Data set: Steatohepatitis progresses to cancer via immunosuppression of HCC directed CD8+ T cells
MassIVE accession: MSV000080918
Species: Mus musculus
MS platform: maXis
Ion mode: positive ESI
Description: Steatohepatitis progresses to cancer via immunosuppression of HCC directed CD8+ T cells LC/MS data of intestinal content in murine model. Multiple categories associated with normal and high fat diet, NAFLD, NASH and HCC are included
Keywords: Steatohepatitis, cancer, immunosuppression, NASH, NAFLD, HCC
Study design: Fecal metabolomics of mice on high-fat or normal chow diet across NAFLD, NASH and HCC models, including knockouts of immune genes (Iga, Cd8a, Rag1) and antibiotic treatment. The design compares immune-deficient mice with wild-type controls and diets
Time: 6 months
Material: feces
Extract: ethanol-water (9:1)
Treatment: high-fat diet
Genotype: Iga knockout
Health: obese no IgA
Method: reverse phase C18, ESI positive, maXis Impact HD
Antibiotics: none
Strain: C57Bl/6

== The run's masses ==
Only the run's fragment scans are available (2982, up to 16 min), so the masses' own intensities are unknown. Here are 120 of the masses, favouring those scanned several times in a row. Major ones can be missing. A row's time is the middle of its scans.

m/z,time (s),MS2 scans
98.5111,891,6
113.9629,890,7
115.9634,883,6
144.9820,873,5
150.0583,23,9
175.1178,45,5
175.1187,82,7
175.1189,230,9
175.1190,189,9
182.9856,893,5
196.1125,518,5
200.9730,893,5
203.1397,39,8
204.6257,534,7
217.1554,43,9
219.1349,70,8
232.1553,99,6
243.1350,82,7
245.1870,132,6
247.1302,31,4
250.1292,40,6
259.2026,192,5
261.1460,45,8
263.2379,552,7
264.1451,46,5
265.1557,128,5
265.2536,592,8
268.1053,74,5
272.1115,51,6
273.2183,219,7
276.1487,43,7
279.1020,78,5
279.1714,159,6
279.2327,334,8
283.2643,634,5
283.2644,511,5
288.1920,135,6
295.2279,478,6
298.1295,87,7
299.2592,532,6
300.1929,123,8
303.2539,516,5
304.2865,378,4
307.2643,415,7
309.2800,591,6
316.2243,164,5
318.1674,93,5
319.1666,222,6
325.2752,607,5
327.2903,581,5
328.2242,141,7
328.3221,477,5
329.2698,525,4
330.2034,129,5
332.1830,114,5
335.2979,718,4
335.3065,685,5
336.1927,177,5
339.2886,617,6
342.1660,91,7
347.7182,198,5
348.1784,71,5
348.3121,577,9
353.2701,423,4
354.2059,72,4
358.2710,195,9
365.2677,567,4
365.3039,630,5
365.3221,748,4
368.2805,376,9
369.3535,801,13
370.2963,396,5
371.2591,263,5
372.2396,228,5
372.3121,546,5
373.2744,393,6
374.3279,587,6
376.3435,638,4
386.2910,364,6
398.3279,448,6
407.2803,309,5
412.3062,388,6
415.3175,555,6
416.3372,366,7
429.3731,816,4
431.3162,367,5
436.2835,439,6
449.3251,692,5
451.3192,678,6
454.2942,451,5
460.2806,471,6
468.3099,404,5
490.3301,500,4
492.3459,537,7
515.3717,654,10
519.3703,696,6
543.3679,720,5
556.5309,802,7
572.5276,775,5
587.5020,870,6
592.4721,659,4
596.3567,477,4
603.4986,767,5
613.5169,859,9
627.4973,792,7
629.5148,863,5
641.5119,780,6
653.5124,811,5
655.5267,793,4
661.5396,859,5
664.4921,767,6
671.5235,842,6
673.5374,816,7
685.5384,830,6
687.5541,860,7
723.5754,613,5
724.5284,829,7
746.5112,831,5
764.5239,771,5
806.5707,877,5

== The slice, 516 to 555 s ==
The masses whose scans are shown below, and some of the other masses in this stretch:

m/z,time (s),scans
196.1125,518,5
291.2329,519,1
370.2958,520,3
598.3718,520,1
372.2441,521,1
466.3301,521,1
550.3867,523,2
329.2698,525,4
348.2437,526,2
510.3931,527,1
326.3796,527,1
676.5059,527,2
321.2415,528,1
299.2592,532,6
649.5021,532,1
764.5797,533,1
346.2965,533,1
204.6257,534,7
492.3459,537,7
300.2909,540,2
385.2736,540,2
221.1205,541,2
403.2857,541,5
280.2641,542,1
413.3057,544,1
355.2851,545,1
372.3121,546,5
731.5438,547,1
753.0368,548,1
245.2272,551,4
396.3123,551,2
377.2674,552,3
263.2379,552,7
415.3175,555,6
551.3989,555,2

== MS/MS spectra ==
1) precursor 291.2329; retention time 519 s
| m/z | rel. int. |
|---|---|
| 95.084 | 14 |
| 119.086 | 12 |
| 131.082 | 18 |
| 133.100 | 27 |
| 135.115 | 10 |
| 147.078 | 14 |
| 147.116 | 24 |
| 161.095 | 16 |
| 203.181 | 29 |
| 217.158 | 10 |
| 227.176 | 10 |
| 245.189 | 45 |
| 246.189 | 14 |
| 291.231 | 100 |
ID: Composition C19H31O2+; not identified further.

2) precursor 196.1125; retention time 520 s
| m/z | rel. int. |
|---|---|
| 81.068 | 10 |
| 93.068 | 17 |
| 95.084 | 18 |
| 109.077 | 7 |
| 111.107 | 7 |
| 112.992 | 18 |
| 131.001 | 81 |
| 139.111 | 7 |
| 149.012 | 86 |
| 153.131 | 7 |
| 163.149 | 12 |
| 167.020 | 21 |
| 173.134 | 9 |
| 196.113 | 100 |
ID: Best ion formula, uncertain: C14H14N+. May be an in-source fragment. Much of the strong signal is not assigned to this ion.

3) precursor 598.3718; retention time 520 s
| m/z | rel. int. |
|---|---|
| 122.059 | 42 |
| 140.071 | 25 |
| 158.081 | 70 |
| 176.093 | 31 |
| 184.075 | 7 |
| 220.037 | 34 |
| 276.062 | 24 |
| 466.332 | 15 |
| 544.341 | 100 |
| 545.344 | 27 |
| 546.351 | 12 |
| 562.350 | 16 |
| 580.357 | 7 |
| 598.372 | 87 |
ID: Mass differences fit 2 H2O to 562.350. Low-mass fragments fit 158.081 C7H12NO3+. Formula candidates: C33H53NNaO7+, score 0.24. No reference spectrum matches.

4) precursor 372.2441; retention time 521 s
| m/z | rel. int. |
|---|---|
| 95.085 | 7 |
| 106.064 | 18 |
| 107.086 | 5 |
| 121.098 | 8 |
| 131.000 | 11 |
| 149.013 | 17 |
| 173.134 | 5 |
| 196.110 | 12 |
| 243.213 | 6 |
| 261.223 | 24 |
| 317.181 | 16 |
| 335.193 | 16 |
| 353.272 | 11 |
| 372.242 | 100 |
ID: Best ion formula, uncertain: C23H35NOP+. May be an in-source fragment.

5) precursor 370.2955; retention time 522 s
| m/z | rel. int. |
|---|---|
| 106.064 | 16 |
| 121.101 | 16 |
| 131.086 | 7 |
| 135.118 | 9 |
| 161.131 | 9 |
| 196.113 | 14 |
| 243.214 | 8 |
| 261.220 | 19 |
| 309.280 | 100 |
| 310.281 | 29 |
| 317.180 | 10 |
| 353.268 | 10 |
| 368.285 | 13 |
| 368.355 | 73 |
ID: Probably MG 18:3, C21H36O4, as [M+NH4]+. (p = 0.75).
Assigned peaks: 121.101 C9H13+ | 131.086 C10H11+ | 261.220 C18H29O+ | 309.280 C20H37O2+ loss of CH3NO2 | 353.268 C21H37O4+ loss of NH3

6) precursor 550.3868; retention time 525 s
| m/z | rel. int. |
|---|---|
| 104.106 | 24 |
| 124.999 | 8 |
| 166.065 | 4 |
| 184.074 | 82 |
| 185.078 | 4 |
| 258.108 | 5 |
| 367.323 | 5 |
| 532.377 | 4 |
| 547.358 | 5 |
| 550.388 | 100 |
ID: [M+H]+ of LPC 20:1, C28H56NO7P (rule-based lipid annotation). Double-bond position and branching are not determined.
Assigned peaks: 104.106 C5H14NO+ | 124.999 C2H6O4P+ | 166.065 C12H8N+ | 184.074 C5H15NO4P+ | 258.108 C8H21NO6P+ | 532.377 C28H55NO6P+ loss of H2O | 550.388 C28H57NO7P+ precursor

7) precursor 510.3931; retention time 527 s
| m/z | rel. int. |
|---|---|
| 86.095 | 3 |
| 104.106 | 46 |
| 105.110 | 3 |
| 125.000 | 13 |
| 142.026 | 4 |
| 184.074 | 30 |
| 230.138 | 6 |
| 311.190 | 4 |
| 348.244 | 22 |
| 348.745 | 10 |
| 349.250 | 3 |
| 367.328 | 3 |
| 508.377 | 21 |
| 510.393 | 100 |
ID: Composition C26H57NO6P+; not identified further.

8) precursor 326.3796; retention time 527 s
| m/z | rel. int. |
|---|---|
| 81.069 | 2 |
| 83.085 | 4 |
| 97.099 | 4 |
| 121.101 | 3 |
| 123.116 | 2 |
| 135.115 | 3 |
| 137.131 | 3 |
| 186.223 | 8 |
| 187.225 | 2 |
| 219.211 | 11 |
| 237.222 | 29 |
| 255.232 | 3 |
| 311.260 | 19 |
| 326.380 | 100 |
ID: Composition C22H48N+; not identified further. This scan alone may not settle the call.

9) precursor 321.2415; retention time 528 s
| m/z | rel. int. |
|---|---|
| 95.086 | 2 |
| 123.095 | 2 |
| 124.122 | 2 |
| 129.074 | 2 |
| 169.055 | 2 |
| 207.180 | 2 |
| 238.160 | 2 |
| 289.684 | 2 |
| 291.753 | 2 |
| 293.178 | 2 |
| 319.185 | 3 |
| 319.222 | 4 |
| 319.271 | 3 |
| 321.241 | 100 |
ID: Best ion formula, uncertain: C20H33O3+. This scan alone may not settle the call.

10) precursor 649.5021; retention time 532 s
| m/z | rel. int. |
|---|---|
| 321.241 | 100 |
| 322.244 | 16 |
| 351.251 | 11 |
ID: Formula candidates: C34H69N2O9+, score 0.14. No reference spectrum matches.

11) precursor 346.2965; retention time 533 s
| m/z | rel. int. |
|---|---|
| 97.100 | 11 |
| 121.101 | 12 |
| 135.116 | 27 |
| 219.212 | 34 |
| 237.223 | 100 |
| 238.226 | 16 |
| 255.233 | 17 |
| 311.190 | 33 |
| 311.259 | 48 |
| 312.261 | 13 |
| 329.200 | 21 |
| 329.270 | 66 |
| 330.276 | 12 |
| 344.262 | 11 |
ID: Composition C19H40NO4+; not identified further. Another ion of the same compound would help confirm this.

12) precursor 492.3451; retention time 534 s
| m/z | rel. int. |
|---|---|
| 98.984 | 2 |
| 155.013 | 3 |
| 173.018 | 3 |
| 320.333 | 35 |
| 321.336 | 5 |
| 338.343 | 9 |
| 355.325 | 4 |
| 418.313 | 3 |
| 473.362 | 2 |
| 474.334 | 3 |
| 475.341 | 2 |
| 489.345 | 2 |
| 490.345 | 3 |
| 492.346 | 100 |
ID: Composition C25H51NO6P+; not identified further. This scan alone may not settle the call.

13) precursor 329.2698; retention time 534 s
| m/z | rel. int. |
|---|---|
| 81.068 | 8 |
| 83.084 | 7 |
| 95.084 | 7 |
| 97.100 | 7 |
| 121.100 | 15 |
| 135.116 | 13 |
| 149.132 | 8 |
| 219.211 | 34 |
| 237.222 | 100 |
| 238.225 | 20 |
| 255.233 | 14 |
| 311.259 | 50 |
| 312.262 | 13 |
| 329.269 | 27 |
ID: Composition C19H37O4+; not identified further. (p = 1.00).
Assigned peaks: 121.100 C9H13+ | 135.116 C10H15+ | 149.132 C11H17+ | 219.211 C16H27+ | 237.222 C16H29O+ loss of C3H8O3 | 255.233 C16H31O2+ loss of C3H6O2 | 311.259 C19H35O3+ loss of H2O | 329.269 C19H37O4+ precursor

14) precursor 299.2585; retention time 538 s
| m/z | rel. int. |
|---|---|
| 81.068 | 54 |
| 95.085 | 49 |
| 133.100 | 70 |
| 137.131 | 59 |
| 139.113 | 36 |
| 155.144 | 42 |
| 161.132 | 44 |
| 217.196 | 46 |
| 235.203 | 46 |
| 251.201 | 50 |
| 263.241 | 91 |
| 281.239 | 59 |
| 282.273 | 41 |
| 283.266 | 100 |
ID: Low-mass fragments fit 155.144 C10H19O+, 95.085 C7H11+. Formula: undetermined. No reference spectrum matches.

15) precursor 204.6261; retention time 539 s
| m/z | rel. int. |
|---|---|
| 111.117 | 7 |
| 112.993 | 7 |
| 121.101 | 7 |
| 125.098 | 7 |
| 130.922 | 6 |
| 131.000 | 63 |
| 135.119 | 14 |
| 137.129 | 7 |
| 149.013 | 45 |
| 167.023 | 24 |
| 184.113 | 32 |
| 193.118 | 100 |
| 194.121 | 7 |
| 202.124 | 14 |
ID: Formula: undetermined. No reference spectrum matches.

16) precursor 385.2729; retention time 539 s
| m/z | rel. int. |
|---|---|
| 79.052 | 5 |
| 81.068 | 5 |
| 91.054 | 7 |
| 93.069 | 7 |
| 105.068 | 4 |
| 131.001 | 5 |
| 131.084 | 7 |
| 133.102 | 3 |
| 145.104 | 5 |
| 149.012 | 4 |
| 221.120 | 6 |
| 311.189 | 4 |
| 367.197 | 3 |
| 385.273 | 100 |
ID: Best ion formula, uncertain: C25H37O3+. This scan alone may not settle the call.

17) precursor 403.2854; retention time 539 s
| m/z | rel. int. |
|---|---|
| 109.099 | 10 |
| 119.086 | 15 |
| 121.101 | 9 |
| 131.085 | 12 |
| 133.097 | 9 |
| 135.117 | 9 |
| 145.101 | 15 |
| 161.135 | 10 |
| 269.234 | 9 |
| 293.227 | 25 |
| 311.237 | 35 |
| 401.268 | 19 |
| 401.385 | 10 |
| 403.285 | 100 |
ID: Composition C25H39O4+; not identified further. (p = 0.99).
Assigned peaks: 119.086 C9H11+ | 121.101 C9H13+ | 131.085 C10H11+ | 135.117 C10H15+ | 145.101 C11H13+ | 293.227 C22H29+ | 311.237 C22H31O+ loss of C3H8O3 | 403.285 C25H39O4+ precursor

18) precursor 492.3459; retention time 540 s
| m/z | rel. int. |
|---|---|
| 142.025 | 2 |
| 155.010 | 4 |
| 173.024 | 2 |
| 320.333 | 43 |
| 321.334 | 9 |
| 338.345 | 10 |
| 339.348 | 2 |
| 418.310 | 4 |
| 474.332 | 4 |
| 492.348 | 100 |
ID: Composition C25H51NO6P+; not identified further. This scan alone may not settle the call.

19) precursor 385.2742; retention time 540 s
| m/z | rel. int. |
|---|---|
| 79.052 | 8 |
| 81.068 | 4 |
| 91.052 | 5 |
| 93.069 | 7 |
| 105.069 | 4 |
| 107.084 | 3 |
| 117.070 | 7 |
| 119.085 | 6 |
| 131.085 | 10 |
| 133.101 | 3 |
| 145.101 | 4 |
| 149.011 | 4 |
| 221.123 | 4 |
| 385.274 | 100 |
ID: Composition C25H37O3+; not identified further.

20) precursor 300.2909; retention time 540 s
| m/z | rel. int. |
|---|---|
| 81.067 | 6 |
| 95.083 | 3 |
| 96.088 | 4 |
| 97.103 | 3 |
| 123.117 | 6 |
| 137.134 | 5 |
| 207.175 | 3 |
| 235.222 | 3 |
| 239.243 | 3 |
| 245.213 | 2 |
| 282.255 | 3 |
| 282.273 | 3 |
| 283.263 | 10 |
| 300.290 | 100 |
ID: Composition C18H38NO2+; not identified further.

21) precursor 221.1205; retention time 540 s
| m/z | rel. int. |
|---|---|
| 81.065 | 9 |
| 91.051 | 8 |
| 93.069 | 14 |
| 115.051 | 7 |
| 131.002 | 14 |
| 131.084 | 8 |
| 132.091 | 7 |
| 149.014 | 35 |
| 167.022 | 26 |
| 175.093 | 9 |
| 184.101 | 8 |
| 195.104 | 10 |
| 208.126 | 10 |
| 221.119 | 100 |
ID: Formula: undetermined. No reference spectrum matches.

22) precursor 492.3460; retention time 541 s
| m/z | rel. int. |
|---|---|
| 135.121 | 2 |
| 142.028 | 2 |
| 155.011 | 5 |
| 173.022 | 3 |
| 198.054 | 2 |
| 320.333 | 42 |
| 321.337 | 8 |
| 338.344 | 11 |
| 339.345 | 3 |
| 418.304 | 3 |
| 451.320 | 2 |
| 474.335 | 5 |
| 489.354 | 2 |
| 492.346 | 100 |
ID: Composition C25H51NO6P+; not identified further.

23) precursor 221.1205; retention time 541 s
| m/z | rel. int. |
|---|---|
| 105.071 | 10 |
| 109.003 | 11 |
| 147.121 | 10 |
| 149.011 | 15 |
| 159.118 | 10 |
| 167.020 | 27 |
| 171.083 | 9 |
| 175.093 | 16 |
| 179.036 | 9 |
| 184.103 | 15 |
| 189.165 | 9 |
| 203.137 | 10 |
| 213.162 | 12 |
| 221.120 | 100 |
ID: Formula: undetermined. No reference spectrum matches.

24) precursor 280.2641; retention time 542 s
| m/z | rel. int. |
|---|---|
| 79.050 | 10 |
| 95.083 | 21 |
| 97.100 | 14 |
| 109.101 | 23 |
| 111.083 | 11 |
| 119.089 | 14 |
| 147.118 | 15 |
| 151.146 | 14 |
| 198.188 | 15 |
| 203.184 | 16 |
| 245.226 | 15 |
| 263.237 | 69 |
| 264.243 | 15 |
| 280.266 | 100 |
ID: Mass differences fit NH3 to 263.237, H2O + NH3 to 245.226. Low-mass fragments fit 109.101 C8H13+, 97.100 C7H13+. Formula: undetermined. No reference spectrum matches.

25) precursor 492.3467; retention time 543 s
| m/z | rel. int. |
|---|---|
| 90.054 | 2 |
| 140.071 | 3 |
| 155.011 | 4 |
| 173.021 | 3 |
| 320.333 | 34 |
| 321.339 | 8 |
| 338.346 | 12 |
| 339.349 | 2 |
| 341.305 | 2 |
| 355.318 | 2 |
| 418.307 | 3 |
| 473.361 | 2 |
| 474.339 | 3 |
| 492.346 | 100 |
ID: Composition C25H51NO6P+; not identified further.

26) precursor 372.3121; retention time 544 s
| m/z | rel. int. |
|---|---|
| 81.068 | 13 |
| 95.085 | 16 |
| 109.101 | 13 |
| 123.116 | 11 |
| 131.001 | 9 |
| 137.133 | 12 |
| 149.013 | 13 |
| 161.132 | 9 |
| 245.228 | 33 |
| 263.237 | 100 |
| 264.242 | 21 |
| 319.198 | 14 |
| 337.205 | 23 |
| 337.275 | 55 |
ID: Ion C21H42NO4+, likely [M+NH4]+ of C21H38O4; structure open. (p = 0.97).
Assigned peaks: 95.085 C7H11+ | 109.101 C8H13+ | 123.116 C9H15+ | 137.133 C10H17+ | 161.132 C12H17+ | 263.237 C18H31O+ | 337.275 C21H37O3+ loss of H2O + NH3

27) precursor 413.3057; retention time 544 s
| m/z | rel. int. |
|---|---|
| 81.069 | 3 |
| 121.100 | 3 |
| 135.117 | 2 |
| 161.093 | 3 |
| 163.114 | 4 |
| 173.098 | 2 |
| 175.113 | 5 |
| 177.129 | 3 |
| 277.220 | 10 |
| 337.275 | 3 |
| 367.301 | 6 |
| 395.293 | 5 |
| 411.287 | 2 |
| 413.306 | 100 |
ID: Composition C27H41O3+; not identified further.

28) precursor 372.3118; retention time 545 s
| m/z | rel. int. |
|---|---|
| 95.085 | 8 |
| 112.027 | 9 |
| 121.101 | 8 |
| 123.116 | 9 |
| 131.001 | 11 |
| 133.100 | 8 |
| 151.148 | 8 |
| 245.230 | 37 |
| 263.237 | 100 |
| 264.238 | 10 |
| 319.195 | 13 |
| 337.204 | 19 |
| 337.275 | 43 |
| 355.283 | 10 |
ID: Ion C21H42NO4+, likely [M+NH4]+ of C21H38O4; structure open. (p = 0.97).
Assigned peaks: 95.085 C7H11+ | 121.101 C9H13+ | 133.100 C10H13+ | 151.148 C11H19+ | 263.237 C18H31O+ | 337.275 C21H37O3+ loss of H2O + NH3 | 355.283 C21H39O4+ loss of NH3

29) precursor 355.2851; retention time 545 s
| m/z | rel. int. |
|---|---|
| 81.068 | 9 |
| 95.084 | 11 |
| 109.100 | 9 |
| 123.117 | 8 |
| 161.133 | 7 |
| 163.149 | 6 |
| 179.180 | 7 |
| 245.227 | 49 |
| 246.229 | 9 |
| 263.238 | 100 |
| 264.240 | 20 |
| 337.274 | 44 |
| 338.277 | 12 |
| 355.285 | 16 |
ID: Elutes with scan 26, and the two masses fit one molecule, C21H38O4, as [M+NH4]+ there and [M+H]+ here. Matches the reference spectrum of MG 18:2: C21H38O4, ion [M+H]+. Double-bond position and branching are not determined. Class: monoacylglycerol.
Assigned peaks: 123.117 C9H15+ | 161.133 C12H17+ | 163.149 C12H19+ | 179.180 C13H23+ | 245.227 C18H29+ | 263.238 C18H31O+ loss of C3H8O3 | 337.274 C21H37O3+ loss of H2O | 355.285 C21H39O4+ precursor

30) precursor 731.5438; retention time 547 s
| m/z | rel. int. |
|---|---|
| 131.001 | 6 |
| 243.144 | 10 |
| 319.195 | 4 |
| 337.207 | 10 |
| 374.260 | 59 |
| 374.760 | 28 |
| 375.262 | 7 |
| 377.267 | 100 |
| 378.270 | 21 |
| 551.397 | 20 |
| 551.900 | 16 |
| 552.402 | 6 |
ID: Elutes with scan 29, and together they fit one molecule, C21H38O4, as [M+H]+ there and [2M+Na]+ here. That would make the ion C42H76NaO8+.
Assigned peaks: 374.260 C27H34O+•

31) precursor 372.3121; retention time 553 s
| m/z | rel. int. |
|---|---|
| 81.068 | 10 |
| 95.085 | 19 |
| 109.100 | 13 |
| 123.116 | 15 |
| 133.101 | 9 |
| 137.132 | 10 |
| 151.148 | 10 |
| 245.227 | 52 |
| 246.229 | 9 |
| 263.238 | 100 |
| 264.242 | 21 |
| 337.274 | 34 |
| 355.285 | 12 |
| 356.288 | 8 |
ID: Appears at about the same time as scan 29, and the two masses fit one molecule, C21H38O4, as [M+H]+ there and [M+NH4]+ here. C21H38O4, [M+NH4]+: MG 18:2 or an isomer (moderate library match). The chain is known only by its carbons and double bonds. Belongs to monoacylglycerol.
Assigned peaks: 95.085 C7H11+ | 123.116 C9H15+ | 133.101 C10H13+ | 137.132 C10H17+ | 151.148 C11H19+ | 245.227 C18H29+ | 263.238 C18H31O+ | 337.274 C21H37O3+ loss of H2O + NH3

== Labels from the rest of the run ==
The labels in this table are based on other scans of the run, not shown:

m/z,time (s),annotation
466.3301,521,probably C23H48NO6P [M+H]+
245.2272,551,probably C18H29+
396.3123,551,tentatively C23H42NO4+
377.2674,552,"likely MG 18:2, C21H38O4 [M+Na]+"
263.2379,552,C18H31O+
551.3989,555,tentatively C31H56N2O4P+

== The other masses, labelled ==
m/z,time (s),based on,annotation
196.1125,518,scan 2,tentatively C14H14N+ (the spectrum may be mixed)
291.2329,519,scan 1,probably C19H31O2+
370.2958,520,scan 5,"likely MG 18:3, C21H36O4 [M+NH4]+"
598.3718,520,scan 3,unknown
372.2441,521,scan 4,tentatively C23H35NOP+
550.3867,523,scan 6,"LPC 20:1, C28H56NO7P [M+H]+"
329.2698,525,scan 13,C19H37O4+
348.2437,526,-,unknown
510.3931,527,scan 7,probably C26H57NO6P+
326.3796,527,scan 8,probably C22H48N+
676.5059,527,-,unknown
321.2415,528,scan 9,tentatively C20H33O3+
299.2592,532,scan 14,unknown
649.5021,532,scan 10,unknown
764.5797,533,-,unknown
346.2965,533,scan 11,probably C19H40NO4+
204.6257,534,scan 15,unknown
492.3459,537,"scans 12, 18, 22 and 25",probably C25H51NO6P+
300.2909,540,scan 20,probably C18H38NO2+
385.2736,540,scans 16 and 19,tentatively C25H37O3+
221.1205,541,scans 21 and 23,unknown
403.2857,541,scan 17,C25H39O4+
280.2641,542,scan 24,unknown
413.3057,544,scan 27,probably C27H41O3+
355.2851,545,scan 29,"putatively MG 18:2, C21H38O4 [M+H]+"
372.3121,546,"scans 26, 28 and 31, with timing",probably [M+NH4]+ of the molecule that gives 355.2851 (putatively MG 18:2)
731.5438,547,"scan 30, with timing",probably [2M+Na]+ of the molecule that gives 355.2851 (putatively MG 18:2)
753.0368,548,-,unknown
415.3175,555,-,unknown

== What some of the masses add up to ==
- At 545 s, 3 masses probably come from one molecule, putatively MG 18:2 (C21H38O4): 355.2851 [M+H]+, 372.3121 [M+NH4]+ and 731.5438 [2M+Na]+.